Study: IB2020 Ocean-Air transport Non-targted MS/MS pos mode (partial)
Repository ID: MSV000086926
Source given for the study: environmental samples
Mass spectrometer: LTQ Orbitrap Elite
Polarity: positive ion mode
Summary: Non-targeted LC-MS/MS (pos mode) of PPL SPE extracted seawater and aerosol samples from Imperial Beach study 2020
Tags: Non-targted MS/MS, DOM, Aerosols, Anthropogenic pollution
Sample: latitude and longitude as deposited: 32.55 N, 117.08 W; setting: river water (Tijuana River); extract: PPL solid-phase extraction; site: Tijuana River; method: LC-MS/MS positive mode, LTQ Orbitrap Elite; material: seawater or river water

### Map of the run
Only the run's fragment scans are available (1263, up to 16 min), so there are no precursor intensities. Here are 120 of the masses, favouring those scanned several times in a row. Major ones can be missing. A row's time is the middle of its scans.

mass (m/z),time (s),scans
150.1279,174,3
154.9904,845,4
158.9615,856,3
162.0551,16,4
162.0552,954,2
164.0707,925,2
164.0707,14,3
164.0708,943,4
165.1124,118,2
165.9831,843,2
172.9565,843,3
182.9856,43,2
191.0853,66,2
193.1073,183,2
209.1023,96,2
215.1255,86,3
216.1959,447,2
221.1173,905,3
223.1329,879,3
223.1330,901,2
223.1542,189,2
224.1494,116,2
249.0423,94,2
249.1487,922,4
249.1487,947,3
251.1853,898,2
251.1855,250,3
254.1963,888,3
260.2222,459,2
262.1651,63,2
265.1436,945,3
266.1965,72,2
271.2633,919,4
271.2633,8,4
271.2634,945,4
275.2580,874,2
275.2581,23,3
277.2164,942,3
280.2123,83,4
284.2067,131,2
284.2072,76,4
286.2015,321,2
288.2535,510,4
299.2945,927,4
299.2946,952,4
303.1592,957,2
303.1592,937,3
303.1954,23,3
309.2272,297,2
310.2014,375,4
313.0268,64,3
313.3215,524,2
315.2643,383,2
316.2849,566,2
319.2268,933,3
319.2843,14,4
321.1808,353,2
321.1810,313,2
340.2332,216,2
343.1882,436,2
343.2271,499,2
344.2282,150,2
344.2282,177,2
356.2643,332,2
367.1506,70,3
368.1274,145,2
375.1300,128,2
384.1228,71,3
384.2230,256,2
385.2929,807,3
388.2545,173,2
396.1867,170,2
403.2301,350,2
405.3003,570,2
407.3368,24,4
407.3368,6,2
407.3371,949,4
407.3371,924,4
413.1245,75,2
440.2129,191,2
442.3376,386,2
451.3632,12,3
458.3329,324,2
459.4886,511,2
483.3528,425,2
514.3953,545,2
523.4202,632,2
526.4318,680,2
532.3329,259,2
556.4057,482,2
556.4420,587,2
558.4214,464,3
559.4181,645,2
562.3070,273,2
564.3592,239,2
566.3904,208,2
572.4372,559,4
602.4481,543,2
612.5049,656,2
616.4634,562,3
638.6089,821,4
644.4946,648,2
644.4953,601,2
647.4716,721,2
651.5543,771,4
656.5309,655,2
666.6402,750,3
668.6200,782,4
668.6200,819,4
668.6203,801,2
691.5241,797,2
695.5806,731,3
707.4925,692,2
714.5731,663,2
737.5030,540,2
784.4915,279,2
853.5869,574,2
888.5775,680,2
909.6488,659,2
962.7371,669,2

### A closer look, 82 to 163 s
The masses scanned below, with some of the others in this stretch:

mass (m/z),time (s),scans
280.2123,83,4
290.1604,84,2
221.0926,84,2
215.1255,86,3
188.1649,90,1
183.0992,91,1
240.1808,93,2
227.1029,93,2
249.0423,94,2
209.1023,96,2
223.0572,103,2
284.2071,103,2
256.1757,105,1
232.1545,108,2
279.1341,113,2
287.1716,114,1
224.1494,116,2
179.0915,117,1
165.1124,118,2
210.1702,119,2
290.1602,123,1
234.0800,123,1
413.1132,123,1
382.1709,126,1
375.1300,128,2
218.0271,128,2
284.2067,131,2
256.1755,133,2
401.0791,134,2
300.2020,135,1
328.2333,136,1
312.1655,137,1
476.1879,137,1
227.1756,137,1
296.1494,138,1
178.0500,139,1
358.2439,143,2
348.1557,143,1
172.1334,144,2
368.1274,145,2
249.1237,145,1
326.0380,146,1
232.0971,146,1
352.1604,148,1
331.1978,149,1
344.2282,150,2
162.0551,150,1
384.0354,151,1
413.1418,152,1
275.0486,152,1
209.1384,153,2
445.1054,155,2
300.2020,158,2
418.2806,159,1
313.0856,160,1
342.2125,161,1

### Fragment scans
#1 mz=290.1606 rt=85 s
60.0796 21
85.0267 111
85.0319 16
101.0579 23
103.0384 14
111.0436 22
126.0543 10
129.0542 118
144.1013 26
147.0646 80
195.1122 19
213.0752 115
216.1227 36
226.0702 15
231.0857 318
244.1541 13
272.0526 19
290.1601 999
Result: Precursor loses C3H9N to 231.0857. Likely the lipid CAR 6:1;O2 (C13H23NO6, [M+H]+).

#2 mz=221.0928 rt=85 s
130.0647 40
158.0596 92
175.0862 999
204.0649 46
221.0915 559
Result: Precursor loses CH2O2 to 175.0862. [M+H]+ of C11H12N2O3; best candidate, uncertain: Oxindolylalanine, NC(CC1C(=O)Nc2ccccc21)C(=O)O.
Structure candidates for C11H12N2O3 [M+H]+, most likely first:
Oxindolylalanine, NC(CC1C(=O)Nc2ccccc21)C(=O)O 0.63
O=C(O)C1CC2c3ccccc3NOC2N1 0.04
2-(3-amino-2-oxo-3,4-dihydro-1H-quinolin-4-yl)acetic acid, NC1C(=O)Nc2ccccc2C1CC(=O)O 0.04
O=C(O)C1CC2(O)c3ccccc3NC2N1 0.03
not listed 0.26

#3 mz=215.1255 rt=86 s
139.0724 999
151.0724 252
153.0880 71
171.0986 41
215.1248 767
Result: [M+H]+ of C7H14N6O2; a weak lead is 2-N,4-N-bis(methoxymethyl)-1,3,5-triazine-2,4,6-triamine, COCNc1nc(N)nc(NCOC)n1 or something close to it.

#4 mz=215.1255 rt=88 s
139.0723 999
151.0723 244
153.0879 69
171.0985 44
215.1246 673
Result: [M+H]+ of C7H14N6O2; a weak lead is 2-N,4-N-bis(methoxymethyl)-1,3,5-triazine-2,4,6-triamine, COCNc1nc(N)nc(NCOC)n1 or something close to it.

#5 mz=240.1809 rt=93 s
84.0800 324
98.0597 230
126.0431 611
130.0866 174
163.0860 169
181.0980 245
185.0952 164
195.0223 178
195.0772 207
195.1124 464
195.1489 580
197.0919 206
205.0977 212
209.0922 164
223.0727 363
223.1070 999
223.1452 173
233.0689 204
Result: Composition C10H26NO5+; not identified further. A better scan would help confirm this. Some main peaks are unassigned, so the spectrum may be mixed.

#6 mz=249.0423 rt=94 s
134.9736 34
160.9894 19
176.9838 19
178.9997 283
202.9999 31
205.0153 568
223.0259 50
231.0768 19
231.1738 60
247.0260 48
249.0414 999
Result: Probably not a sample metabolite as such: iron adduct ion, FeC8H17O5+.

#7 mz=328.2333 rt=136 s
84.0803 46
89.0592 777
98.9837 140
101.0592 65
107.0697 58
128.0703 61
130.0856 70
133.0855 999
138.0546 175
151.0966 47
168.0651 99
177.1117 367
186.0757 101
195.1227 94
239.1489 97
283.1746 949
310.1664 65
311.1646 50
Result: Precursor loses C2H7N to 283.1746. Ion C14H34NO7+, likely [M+NH4]+ of C14H30O7; structure open. Likely class: Organooxygen compounds.
Structure candidates for C14H30O7 [M+NH4]+, most likely first:
CCOCCOCCOCCOCCOCCOCCO 0.60
not listed 0.40

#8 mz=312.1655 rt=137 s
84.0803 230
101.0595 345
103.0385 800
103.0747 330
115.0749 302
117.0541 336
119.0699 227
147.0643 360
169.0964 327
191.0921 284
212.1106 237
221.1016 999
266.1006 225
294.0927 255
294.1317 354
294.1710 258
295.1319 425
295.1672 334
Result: Precursor loses C3H9NO2 to 221.1016. Best ion formula, uncertain: C12H26NO8+. A better scan would help confirm this.

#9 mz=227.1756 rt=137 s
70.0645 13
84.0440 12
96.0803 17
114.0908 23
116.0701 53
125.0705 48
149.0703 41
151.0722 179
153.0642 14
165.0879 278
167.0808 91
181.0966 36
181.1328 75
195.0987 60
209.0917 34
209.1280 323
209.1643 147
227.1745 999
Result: Precursor loses H2O to 209.1643, C2H6O to 181.1328. Best ion formula, uncertain: C12H23N2O2+.

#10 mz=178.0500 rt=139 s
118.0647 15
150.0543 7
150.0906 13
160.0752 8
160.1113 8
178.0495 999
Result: Precursor loses CO to 150.0543. Best ion formula, uncertain: C9H8NO3+. May be an in-source fragment.

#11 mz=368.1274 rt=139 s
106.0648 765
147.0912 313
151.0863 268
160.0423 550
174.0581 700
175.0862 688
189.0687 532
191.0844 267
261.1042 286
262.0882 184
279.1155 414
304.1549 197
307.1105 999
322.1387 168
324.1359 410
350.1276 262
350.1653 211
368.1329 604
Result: Precursor loses CO2 to 324.1359. [M+H]+ of C16H21N3O5S; a weak lead is CC1(C)SC(C(NC(=O)C(N)c2ccccc2)C(=O)O)NC1C(=O)O or something close to it. Likely class: Carboxylic acids and derivatives.
Structure candidates for C16H21N3O5S [M+H]+, most likely first:
CC1(C)SC(C(NC(=O)C(N)c2ccccc2)C(=O)O)NC1C(=O)O 0.38
CC(C)(S)C(N=CC(NC(=O)C(N)c1ccccc1)C(=O)O)C(=O)O (in silico) 0.03
not listed 0.59

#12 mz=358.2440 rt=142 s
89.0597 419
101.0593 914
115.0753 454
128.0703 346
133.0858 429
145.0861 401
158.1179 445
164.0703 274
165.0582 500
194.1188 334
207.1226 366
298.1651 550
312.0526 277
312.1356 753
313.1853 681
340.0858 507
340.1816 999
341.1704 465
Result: Precursor loses C2H7N to 313.1853. Best ion formula, uncertain: C15H36NO8+. A better scan would help confirm this.

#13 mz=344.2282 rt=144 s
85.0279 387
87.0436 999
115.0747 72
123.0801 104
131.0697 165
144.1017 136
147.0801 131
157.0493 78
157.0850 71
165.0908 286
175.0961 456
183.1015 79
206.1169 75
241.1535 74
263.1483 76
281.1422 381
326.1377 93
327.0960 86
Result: [M+NH4]+ of C14H30O8; best candidate, uncertain: heptaethylene glycol, OCCOCCOCCOCCOCCOCCOCCO. A better scan would help confirm this.
Structure candidates for C14H30O8 [M+NH4]+, most likely first:
heptaethylene glycol, OCCOCCOCCOCCOCCOCCOCCO 0.57
CCOC(O)COCCOCCOCCOCCOCCO 0.04
not listed 0.39

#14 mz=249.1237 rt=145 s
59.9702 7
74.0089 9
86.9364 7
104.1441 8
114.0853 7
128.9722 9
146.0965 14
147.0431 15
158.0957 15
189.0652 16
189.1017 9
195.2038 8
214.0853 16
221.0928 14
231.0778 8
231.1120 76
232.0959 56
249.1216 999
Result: Precursor loses NH3 to 232.0959, H2O to 231.1120, H2O + NH3 to 214.0853, C2H4O2 to 189.1017. Best ion formula, uncertain: C13H17N2O3+.
Structure candidates for C13H16N2O3 [M+H]+, most likely first:
3-(3-amino-1-ethyl-5-oxopyrrolidin-2-yl)benzoic acid, CCN1C(=O)CC(N)C1c1cccc(C(=O)O)c1 0.11
1-(4-carbamoylphenyl)-2-methylpyrrolidine-3-carboxylic acid, CC1C(C(=O)O)CCN1c1ccc(C(N)=O)cc1 0.04
1-(4-carbamoylphenyl)-4-methylpyrrolidine-3-carboxylic acid, CC1CN(c2ccc(C(N)=O)cc2)CC1C(=O)O 0.04
not listed 0.81

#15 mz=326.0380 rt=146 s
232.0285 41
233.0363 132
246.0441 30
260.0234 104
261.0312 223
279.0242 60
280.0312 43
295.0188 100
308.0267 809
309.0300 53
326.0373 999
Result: Precursor loses H2O to 308.0267. Likely Urothion, CSc1c(C(O)CO)sc2nc3nc(N)[nH]c(=O)c3nc12 (C11H11N5O3S2, [M+H]+). Likely class: Pteridines and derivatives.
Structure candidates for C11H11N5O3S2 [M+H]+, most likely first:
Urothion, CSc1c(C(O)CO)sc2nc3nc(N)[nH]c(=O)c3nc12 0.77
not listed 0.23

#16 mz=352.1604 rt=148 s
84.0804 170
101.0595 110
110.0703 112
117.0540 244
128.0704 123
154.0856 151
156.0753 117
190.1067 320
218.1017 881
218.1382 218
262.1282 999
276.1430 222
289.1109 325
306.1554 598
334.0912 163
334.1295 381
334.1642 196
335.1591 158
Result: Precursor loses C6H10O5 to 190.1067. Ion C14H26NO9+, likely [M+H]+ of C14H25NO9; structure open. A better scan would help confirm this.

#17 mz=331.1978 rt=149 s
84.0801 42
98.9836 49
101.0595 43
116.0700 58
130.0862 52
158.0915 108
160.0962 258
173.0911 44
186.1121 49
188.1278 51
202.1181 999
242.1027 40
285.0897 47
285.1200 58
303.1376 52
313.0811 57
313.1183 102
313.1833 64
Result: Low-mass fragments fit 160.0962 C7H14NO3+, 158.0915 C6H12N3O2+, 116.0700 C5H10NO2+. Ranked ion formulas (unconfirmed): C14H27N4O5+, score 0.82. The first would be C14H26N4O5 as [M+H]+.

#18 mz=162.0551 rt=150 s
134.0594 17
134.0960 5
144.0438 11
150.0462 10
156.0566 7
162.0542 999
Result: Precursor loses H2O to 144.0438, CO to 134.0594. Ion C9H8NO2+, likely [M+H]+ of C9H7NO2; structure open.
Structure candidates for C9H7NO2 [M+H]+, most likely first:
2,8-Quinolinediol, O=c1ccc2cccc(O)c2[nH]1 0.19
quinoline-2,6-diol, Oc1ccc2nc(O)ccc2c1 0.06
Quinoline-4,8-diol, Oc1ccnc2c(O)cccc12 0.05
2,4-Quinolinediol, Oc1cc(O)c2ccccc2n1 0.04
Jineol, Oc1cnc2c(O)cccc2c1 0.04
not listed 0.62

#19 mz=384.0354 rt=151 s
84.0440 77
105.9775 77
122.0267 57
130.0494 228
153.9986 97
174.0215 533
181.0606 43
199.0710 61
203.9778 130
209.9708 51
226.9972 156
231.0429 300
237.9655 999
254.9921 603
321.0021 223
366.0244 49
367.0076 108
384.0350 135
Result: Precursor loses NH3 to 367.0076, C5H7NO3 to 254.9921. Best ion formula, uncertain: C11H18N3O6S3+.
Structure candidates for C11H19N3O7S3 [M+H-H2O]+, most likely first:
NC(CCC(=O)NC(CSSSCC(N)C(=O)O)C(=O)O)C(=O)O (in silico) 0.09
NC(CSSSCC(N)C(=O)NC(CCC(=O)O)C(=O)O)C(=O)O (in silico) 0.08
not listed 0.83

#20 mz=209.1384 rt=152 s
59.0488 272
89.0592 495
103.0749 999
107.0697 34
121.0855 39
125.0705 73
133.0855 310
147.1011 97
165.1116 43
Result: Likely COCCOCCOCCOCCO (C9H20O5, [M+H]+). Likely class: Organooxygen compounds.
Structure candidates for C9H20O5 [M+H]+, most likely first:
COCCOCCOCCOCCO 0.82
not listed 0.18

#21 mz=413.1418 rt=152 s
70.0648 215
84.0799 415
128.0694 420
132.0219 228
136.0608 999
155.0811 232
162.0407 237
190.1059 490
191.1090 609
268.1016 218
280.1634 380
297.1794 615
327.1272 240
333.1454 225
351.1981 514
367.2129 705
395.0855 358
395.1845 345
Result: Likely N6-Threonylcarbamoyladenosine, CC(O)C(NC(=O)Nc1ncnc2c1ncn2C1OC(CO)C(O)C1O)C(=O)O (C15H20N6O8, [M+H]+). A better scan would help confirm this.
Structure candidates for C15H20N6O8 [M+H]+, most likely first:
N6-Threonylcarbamoyladenosine, CC(O)C(NC(=O)Nc1ncnc2c1ncn2C1OC(CO)C(O)C1O)C(=O)O 0.71
CC(O)C(N)C(=O)OC(=O)Nc1ncnc2c1ncn2C1OC(CO)C(O)C1O 0.06
not listed 0.23

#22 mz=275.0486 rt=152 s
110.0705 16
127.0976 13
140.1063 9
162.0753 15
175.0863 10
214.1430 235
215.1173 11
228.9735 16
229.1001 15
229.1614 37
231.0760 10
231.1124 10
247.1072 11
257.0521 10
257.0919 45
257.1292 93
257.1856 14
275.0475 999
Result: Not annotated.

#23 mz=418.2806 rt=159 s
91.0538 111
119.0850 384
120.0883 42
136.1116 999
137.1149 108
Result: Low-mass fragments fit 136.1116 C9H14N+, 119.0850 C9H11+, 91.0538 C7H7+. Ranked ion formulas (unconfirmed): C21H40NO7+, score 0.43.

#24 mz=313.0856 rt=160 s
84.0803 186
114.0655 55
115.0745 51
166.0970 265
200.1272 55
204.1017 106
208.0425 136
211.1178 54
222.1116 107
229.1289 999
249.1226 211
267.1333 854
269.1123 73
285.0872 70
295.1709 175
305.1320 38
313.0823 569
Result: Composition C13H17N2O5S+; not identified further. A better scan would help confirm this.

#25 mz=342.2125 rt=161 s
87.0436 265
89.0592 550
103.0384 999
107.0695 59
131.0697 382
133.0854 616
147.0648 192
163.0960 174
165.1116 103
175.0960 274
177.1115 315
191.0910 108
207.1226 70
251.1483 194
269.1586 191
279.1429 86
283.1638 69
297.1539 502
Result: Precursor loses C2H7N to 297.1539, C3H9NO2 to 251.1483. [M+NH4]+ of C14H28O8; a weak lead is CCOC(=O)COCCOCCOCCOCCOCCO or something close to it.
Structure candidates for C14H28O8 [M+NH4]+, most likely first:
CCOC(=O)COCCOCCOCCOCCOCCO 0.42
not listed 0.58

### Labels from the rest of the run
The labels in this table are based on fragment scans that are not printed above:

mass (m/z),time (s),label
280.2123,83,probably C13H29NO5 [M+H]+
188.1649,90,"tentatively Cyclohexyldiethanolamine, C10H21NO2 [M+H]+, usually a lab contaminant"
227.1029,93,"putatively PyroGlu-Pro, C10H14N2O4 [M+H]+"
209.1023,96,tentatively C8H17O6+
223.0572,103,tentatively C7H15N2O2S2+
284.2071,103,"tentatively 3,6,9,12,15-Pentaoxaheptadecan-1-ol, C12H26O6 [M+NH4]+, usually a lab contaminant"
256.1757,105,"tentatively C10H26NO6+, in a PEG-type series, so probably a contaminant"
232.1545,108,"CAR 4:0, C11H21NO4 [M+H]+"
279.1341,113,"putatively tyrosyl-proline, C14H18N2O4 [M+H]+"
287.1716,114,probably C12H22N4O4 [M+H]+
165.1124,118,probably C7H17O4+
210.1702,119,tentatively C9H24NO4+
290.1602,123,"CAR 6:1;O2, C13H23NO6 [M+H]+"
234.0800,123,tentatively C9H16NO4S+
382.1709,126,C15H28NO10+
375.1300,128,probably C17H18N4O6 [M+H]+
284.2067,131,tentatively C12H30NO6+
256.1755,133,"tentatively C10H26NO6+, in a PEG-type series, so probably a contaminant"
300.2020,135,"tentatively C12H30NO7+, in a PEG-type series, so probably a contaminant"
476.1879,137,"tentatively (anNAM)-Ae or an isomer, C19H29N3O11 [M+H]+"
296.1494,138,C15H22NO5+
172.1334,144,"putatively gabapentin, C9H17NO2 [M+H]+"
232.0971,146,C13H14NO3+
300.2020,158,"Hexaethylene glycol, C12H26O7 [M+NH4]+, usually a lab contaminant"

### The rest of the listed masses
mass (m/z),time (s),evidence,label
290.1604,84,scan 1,"likely CAR 6:1;O2, C13H23NO6 [M+H]+"
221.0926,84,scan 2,"tentatively Oxindolylalanine, C11H12N2O3 [M+H]+"
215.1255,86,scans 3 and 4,"tentatively 2-N,4-N-bis(methoxymethyl)-1,3,5-triazine-2,4,6-triamine or an isomer, C7H14N6O2 [M+H]+, usually a lab contaminant"
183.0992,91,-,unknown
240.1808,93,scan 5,probably C10H26NO5+ (the spectrum may be mixed)
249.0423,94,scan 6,probably an iron adduct ion
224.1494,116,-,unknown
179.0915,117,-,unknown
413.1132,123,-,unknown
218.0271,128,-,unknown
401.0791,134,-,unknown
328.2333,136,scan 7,probably C14H30O7 [M+NH4]+
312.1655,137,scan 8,tentatively C12H26NO8+
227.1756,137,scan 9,tentatively C12H23N2O2+
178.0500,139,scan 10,tentatively C9H8NO3+
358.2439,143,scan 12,tentatively C15H36NO8+
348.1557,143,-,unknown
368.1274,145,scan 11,"tentatively CC1(C)SC(C(NC(=O)C(N)c2ccccc2)C(=O)O)NC1C(=O)O or an isomer, C16H21N3O5S [M+H]+"
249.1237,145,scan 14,tentatively C13H17N2O3+
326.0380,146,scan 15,"likely Urothion, C11H11N5O3S2 [M+H]+"
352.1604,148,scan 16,probably C14H25NO9 [M+H]+
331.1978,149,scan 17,unknown
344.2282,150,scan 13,"tentatively heptaethylene glycol, C14H30O8 [M+NH4]+, usually a lab contaminant"
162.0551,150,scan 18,probably C9H7NO2 [M+H]+
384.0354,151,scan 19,tentatively C11H18N3O6S3+
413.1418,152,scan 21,"likely N6-Threonylcarbamoyladenosine, C15H20N6O8 [M+H]+"
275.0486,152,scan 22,unknown
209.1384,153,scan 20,"likely COCCOCCOCCOCCO, C9H20O5 [M+H]+, usually a lab contaminant"
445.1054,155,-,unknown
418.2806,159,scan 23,unknown
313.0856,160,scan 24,probably C13H17N2O5S+
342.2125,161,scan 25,"tentatively CCOC(=O)COCCOCCOCCOCCOCCO or an isomer, C14H28O8 [M+NH4]+, usually a lab contaminant"